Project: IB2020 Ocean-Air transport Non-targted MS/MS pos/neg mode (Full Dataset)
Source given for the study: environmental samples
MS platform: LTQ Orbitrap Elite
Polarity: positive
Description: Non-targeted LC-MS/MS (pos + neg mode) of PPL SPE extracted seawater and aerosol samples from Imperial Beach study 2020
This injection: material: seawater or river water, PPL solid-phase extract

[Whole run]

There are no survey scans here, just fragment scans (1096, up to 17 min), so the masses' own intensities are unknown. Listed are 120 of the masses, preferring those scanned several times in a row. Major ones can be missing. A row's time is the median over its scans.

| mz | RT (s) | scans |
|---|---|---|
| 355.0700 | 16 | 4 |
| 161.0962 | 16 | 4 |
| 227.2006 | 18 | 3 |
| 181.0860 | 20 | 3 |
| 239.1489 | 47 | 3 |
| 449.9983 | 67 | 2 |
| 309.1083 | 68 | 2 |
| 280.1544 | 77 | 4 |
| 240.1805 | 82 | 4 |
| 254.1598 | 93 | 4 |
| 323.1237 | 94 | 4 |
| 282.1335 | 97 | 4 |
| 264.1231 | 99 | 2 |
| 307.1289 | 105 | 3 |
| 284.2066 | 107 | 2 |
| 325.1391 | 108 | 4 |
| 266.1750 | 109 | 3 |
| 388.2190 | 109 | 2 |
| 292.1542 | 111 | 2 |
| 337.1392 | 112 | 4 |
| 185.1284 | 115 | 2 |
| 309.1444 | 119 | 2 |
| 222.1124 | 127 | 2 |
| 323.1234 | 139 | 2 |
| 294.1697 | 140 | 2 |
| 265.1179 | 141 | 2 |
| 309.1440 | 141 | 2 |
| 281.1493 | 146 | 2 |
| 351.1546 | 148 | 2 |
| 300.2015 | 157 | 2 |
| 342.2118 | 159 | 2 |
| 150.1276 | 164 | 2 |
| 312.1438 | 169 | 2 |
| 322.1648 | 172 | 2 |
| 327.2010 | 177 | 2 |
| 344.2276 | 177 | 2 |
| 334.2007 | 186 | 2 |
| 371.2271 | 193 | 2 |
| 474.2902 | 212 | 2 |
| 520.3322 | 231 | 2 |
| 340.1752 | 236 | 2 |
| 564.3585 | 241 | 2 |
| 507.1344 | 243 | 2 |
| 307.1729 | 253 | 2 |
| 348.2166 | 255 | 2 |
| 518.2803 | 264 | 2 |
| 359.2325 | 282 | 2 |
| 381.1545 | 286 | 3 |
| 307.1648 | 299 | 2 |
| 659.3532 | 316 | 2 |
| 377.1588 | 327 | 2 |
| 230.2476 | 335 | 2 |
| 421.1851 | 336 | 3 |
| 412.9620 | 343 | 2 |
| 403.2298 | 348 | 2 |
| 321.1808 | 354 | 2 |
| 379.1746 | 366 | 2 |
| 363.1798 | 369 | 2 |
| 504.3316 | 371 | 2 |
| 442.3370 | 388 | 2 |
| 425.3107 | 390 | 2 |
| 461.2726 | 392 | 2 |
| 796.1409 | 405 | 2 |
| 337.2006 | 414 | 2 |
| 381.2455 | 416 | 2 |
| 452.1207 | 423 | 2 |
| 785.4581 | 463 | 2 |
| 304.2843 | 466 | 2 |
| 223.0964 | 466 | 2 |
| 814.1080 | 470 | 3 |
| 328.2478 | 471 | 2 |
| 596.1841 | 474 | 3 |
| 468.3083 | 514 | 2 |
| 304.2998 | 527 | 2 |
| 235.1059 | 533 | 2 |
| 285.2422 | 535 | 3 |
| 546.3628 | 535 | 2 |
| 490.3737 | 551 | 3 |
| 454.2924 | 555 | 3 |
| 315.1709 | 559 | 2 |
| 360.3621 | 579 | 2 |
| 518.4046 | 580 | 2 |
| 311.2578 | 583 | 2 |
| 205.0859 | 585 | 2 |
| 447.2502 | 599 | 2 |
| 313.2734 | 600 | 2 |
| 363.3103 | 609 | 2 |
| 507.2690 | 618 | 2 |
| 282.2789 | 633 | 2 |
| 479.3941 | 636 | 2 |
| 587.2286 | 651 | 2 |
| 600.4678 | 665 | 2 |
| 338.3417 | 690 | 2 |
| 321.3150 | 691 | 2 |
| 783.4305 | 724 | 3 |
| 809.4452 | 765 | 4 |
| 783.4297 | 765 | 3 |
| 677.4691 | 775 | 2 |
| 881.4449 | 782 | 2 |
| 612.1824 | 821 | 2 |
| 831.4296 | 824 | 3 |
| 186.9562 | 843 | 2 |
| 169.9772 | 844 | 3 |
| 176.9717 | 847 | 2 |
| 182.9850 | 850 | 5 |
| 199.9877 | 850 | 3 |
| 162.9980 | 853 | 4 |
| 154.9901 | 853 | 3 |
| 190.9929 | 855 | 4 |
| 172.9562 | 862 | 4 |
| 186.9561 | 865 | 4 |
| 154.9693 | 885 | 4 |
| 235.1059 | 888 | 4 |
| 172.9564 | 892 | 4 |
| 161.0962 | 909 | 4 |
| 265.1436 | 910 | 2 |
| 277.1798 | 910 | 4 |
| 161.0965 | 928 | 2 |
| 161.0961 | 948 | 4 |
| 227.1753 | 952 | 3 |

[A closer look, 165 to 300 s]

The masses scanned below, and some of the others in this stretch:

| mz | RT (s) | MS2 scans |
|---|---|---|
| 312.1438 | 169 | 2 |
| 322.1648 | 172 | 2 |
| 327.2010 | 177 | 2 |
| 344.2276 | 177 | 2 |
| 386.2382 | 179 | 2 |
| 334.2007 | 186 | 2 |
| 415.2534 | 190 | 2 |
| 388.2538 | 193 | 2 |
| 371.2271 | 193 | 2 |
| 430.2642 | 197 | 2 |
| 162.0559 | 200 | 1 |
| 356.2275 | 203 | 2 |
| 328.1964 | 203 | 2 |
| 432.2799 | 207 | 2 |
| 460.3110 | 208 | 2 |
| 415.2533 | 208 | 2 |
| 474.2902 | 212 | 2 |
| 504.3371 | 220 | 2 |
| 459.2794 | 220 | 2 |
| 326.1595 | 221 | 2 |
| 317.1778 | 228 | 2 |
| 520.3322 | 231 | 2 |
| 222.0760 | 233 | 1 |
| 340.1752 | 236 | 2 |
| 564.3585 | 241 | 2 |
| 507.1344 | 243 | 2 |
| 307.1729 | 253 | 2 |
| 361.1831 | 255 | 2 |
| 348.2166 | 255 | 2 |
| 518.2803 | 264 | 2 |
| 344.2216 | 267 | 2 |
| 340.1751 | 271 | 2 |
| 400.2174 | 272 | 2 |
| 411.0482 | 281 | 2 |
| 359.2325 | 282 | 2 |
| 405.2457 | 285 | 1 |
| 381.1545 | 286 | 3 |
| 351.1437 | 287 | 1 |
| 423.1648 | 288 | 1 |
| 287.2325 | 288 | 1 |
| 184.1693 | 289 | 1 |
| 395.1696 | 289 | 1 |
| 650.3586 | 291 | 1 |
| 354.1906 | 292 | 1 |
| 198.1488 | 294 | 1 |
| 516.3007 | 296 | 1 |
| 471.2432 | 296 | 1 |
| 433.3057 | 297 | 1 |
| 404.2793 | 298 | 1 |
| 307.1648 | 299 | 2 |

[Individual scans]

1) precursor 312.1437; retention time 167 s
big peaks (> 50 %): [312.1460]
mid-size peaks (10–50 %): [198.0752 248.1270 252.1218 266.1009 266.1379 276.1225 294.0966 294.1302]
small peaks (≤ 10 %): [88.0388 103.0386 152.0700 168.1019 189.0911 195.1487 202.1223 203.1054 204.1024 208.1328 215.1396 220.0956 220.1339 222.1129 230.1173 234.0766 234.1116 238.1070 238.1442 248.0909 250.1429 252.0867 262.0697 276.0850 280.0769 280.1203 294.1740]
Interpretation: Precursor loses 2 H2O to 276.1225, CH2O2 to 266.1379, C2H4O2 to 252.1218, CH2O2 + H2O to 248.1270. By mass alone: 152.0700 C8H10NO2+, 103.0386 C4H7O3+, 88.0388 C3H6NO2+.

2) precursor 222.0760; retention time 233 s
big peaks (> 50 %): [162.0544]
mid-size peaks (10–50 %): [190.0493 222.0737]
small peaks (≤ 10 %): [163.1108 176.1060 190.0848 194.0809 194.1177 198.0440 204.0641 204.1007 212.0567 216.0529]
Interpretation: C11H12NO4+; most likely C11H11NO4 as [M+H]+. No structure assigned.
Peak formulas, by exact mass: 222.0737 precursor; 194.0809 C10H12NO3+ (loss of CO); 190.0493 C10H8NO3+ (loss of CH4O); 162.0544 C9H8NO2+ (loss of C2H4O2)

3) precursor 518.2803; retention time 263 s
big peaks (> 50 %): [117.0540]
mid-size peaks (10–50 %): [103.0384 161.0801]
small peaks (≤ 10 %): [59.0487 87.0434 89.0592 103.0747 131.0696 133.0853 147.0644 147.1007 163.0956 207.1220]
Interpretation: Tentatively COC(=O)COCCOCCOCCOCCOCCOCCOCCOCCOCC(=O)O (C21H40O13, [M+NH4]+).
Candidates for C21H40O13 [M+NH4]+, with the chance of each: COC(=O)COCCOCCOCCOCCOCCOCCOCCOCCOCC(=O)O: 0.67; something else: 0.33
Peak formulas, by exact mass: 161.0801 C7H13O4+; 147.0644 C6H11O4+; 133.0853 C6H13O3+; 117.0540 C5H9O3+; 103.0747 C5H11O2+; 103.0384 C4H7O3+; 89.0592 C4H9O2+

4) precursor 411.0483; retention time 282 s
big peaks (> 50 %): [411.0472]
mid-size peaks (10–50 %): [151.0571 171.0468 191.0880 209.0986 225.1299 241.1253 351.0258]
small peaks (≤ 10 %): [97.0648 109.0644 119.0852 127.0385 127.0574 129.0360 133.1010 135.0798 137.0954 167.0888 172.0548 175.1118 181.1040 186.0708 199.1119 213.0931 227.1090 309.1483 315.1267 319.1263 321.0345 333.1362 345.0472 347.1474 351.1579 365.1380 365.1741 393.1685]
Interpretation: Precursor loses C2H4O2 to 351.0258. By mass alone: 137.0954 C9H13O+, 135.0798 C9H11O+, 127.0385 C6H7O3+, 119.0852 C9H11+, 109.0644 C7H9O+, 97.0648 C6H9O+.

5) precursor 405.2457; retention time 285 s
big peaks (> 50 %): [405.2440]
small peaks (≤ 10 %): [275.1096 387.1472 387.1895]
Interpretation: Composition C18H38NaO8+; not identified further. Another ion of the same compound would help confirm this.

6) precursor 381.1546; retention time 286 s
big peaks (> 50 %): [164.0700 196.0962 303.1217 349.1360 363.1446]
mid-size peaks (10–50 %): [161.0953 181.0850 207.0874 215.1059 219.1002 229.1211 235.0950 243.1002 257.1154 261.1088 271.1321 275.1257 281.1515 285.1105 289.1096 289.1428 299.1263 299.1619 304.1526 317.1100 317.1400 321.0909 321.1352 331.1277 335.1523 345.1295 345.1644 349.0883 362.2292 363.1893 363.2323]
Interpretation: Tentative formulas, best first: C20H21N4O4+, score 0.10. Precursor loses C6H10O4 to 235.0950, C6H10O5 to 219.1002.

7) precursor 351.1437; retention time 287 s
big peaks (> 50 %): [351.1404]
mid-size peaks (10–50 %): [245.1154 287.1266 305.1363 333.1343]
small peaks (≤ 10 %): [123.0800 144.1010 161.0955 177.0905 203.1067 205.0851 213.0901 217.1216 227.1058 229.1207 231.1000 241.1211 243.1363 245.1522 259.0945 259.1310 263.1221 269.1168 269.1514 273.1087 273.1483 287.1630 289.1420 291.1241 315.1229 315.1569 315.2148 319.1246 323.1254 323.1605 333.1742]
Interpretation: C18H23O7+; most likely C18H22O7 as [M+H]+. No structure assigned.
Peak formulas, by exact mass: 351.1404 precursor; 305.1363 C17H21O5+ (loss of CH2O2); 289.1420 C17H21O4+ (loss of CH2O3); 287.1266 C17H19O4+ (loss of CH2O2 + H2O); 273.1483 C17H21O3+ (loss of CH2O4); 269.1168 C17H17O3+; 259.1310 C16H19O3+ (loss of C2H4O4); 259.0945 C15H15O4+ (loss of C3H8O3); 245.1522 C16H21O2+; 245.1154 C15H17O3+; 243.1363 C16H19O2+; 241.1211 C16H17O2+; 231.1000 C14H15O3+; 229.1207 C15H17O2+; 227.1058 C15H15O2+; 217.1216 C14H17O2+; 213.0901 C14H13O2+; 205.0851 C12H13O3+; 203.1067 C13H15O2+; 177.0905 C11H13O2+; 161.0955 C11H13O+; 123.0800 C8H11O+

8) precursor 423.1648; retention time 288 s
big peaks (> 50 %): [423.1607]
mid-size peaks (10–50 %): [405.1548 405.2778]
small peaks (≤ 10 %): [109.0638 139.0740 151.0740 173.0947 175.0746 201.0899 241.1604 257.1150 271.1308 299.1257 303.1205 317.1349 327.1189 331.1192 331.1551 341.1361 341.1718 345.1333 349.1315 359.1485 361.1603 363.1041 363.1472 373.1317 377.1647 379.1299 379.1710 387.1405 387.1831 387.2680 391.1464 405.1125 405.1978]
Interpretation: Ion formula probably C21H27O9+.

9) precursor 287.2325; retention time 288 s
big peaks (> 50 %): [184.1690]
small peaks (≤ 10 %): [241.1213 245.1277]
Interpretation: Ion formula probably C15H31N2O3+.
Candidates for C15H30N2O3 [M+H]+, with the chance of each: carboxymethyl-dimethyl-[3-(octanoylamino)propyl]azanium, CCCCCCCC(=O)NCCC[N+](C)(C)CC(=O)[O-]: 0.49; something else: 0.51
Peak formulas, by exact mass: 184.1690 C11H22NO+

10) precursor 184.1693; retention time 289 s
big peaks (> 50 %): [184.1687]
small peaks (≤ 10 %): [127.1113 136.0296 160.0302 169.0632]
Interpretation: Composition C11H22NO+; not identified further.

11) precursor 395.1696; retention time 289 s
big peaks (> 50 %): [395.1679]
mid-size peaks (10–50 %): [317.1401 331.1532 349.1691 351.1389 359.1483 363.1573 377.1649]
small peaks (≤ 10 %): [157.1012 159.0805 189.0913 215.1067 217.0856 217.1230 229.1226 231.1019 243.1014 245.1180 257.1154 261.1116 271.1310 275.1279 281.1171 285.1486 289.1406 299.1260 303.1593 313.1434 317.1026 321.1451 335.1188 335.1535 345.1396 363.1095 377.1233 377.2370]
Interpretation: C20H27O8+; most likely C20H26O8 as [M+H]+. No structure assigned.

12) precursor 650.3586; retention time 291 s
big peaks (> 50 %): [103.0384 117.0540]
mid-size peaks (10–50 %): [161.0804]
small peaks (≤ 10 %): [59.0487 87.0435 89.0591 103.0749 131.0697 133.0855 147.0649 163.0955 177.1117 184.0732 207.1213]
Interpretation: Likely COC(=O)COCCOCCOCCOCCOCCOCCOCCOCCOCCOCCOCCOCC(=O)O (C27H52O16, [M+NH4]+).
Candidates for C27H52O16 [M+NH4]+, with the chance of each: COC(=O)COCCOCCOCCOCCOCCOCCOCCOCCOCCOCCOCCOCC(=O)O: 0.70; something else: 0.30
Peak formulas, by exact mass: 161.0804 C7H13O4+; 147.0649 C6H11O4+; 133.0855 C6H13O3+; 131.0697 C6H11O3+; 117.0540 C5H9O3+; 103.0749 C5H11O2+; 103.0384 C4H7O3+; 89.0591 C4H9O2+; 87.0435 C4H7O2+; 59.0487 C3H7O+

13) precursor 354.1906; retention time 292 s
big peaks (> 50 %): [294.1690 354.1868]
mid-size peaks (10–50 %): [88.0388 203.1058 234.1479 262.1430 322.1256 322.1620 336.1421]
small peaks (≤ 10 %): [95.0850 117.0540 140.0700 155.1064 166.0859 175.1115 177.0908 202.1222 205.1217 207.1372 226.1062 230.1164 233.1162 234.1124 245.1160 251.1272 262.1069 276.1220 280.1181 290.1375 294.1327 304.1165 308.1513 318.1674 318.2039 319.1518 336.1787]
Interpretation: Tentative formulas, best first: C18H28NO6+, score 0.85. Top candidate: [M+H]+ of C18H27NO6. If C18H28NO6+: fragment formulas: 336.1787 C18H26NO5+, 319.1518 C18H23O5+, 294.1690 C16H24NO4+, 294.1327 C15H20NO5+, 290.1375 C16H20NO4+, 276.1220 C15H18NO4+, 262.1430 C15H20NO3+, 251.1272 C14H19O4+, 245.1160 C15H17O3+, 234.1479 C14H20NO2+, 234.1124 C13H16NO3+, 233.1162 C14H17O3+, 226.1062 C11H16NO4+, 207.1372 C13H19O2+, 205.1217 C13H17O2+, 203.1058 C13H15O2+, 202.1222 C13H16NO+, 177.0908 C11H13O2+, 175.1115 C12H15O+, 166.0859 C9H12NO2+, 155.1064 C9H15O2+, 140.0700 C7H10NO2+, 117.0540 C5H9O3+, 95.0850 C7H11+, 88.0388 C3H6NO2+. Precursor loses C2H4O2 to 294.1690.

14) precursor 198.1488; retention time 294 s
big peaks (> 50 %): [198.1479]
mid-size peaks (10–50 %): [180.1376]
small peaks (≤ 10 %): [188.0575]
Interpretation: C11H20NO2+; most likely C11H19NO2 as [M+H]+. No structure assigned.
Peak formulas, by exact mass: 198.1479 precursor; 180.1376 C11H18NO+ (loss of H2O)

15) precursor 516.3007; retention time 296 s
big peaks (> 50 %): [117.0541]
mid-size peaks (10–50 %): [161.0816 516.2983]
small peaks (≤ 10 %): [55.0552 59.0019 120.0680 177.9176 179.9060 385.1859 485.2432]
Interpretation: C22H46NO12+; most likely C22H42O12 as [M+NH4]+. No structure assigned. This scan alone may not settle the call.
Candidates for C22H42O12 [M+NH4]+, with the chance of each: CCOC(=O)CCOCCOCCOCCOCCOCCOCCOCCOCC(=O)OC: 0.06; COC(=O)COCCOCCOCCOCCOCCOCCOCCOCCOCC(C)=O (in silico): 0.05; COC(=O)CCCOCCOCCOCCOCCOCCOCCOCCOCC(=O)OC (in silico): 0.03; something else: 0.86
Peak formulas, by exact mass: 516.2983 precursor; 117.0541 C5H9O3+

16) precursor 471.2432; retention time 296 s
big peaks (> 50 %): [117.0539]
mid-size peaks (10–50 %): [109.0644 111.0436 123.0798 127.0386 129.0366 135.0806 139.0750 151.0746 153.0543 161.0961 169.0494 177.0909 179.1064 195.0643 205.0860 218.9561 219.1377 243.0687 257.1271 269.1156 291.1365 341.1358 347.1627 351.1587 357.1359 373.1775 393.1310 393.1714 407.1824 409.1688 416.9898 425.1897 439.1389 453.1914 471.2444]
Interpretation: Ion formula probably C20H39O12+. This scan alone may not settle the call.

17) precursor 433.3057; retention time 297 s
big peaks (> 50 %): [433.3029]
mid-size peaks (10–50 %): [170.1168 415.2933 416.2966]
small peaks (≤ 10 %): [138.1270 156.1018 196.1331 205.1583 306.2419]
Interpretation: Composition C25H41N2O4+; not identified further.
Peak formulas, by exact mass: 433.3029 precursor; 415.2933 C25H39N2O3+ (loss of H2O); 306.2419 C19H32NO2+; 205.1583 C14H21O+; 196.1331 C11H18NO2+; 170.1168 C9H16NO2+; 156.1018 C8H14NO2+; 138.1270 C9H16N+

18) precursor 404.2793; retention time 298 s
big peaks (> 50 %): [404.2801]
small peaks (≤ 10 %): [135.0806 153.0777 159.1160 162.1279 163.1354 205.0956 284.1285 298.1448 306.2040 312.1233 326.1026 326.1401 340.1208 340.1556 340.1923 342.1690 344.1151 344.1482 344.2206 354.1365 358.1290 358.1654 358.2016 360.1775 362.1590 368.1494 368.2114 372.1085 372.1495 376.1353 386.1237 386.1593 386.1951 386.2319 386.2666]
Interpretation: Ion formula probably C24H38NO4+.

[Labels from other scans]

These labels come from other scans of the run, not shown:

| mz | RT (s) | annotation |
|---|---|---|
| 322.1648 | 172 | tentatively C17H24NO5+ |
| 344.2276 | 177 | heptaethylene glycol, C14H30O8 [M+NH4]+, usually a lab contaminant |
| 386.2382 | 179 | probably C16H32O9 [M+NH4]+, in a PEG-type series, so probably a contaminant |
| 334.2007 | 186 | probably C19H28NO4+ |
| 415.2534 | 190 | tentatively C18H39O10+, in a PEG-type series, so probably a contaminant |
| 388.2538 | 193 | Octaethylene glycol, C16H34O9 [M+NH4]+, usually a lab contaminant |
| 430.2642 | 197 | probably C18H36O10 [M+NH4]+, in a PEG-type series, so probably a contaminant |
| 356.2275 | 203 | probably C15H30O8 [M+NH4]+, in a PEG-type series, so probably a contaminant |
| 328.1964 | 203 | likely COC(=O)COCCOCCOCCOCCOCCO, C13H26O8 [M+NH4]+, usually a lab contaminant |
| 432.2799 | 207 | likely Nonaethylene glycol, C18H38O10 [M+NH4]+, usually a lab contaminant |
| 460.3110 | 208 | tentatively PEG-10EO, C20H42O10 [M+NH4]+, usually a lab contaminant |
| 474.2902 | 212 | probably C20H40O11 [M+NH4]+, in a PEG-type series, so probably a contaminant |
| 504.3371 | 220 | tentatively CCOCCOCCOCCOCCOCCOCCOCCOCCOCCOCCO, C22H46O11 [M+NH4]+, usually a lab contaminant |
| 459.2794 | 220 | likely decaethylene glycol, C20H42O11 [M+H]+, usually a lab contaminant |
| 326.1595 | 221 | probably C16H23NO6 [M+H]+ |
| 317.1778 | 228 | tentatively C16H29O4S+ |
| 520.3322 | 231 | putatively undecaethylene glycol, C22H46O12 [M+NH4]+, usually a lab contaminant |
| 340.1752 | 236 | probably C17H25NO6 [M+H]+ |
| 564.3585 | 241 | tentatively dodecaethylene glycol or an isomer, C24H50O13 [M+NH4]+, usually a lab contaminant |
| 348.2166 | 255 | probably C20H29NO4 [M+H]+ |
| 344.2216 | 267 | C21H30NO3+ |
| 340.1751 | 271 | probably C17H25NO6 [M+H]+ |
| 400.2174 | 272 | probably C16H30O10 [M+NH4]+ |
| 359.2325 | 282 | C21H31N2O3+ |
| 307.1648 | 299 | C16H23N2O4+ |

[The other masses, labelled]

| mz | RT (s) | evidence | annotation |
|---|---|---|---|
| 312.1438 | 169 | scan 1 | no label |
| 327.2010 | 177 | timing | probably [M+H]+ of the molecule that gives 344.2276 (heptaethylene glycol), usually a lab contaminant |
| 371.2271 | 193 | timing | probably [M+H]+ of the molecule that gives 388.2538 (Octaethylene glycol), usually a lab contaminant |
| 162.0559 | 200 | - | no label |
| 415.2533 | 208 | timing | probably [M+H]+ of the molecule that gives 432.2799 (likely Nonaethylene glycol), usually a lab contaminant |
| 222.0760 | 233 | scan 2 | probably C11H11NO4 [M+H]+ |
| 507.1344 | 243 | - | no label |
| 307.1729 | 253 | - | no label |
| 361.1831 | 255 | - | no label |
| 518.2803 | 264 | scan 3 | tentatively COC(=O)COCCOCCOCCOCCOCCOCCOCCOCCOCC(=O)O, C21H40O13 [M+NH4]+, usually a lab contaminant |
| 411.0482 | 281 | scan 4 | no label |
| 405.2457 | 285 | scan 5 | probably C18H38NaO8+ |
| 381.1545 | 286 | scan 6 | no label |
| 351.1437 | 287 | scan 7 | probably C18H22O7 [M+H]+ |
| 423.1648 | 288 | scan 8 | tentatively C21H27O9+ |
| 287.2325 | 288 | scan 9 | tentatively C15H31N2O3+ |
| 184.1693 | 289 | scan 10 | probably C11H22NO+ |
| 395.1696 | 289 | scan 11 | probably C20H26O8 [M+H]+ |
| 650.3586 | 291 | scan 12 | likely COC(=O)COCCOCCOCCOCCOCCOCCOCCOCCOCCOCCOCCOCC(=O)O, C27H52O16 [M+NH4]+, usually a lab contaminant |
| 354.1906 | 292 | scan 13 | no label |
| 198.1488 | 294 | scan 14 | probably C11H19NO2 [M+H]+ |
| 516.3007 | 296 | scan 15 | probably C22H42O12 [M+NH4]+ |
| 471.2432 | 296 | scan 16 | tentatively C20H39O12+ |
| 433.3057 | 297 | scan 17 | C25H41N2O4+ |
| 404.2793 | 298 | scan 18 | tentatively C24H38NO4+ |

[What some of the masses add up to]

- At 177 s, 2 masses probably come from one molecule, heptaethylene glycol (C14H30O8), usually a lab contaminant: 344.2276 [M+NH4]+ and 327.2010 [M+H]+.
- At 193 s, 2 masses probably come from one molecule, Octaethylene glycol (C16H34O9), usually a lab contaminant: 388.2538 [M+NH4]+ and 371.2271 [M+H]+.
- At 207 s, 2 masses probably come from one molecule, likely Nonaethylene glycol (C18H38O10), usually a lab contaminant: 432.2799 [M+NH4]+ and 415.2533 [M+H]+.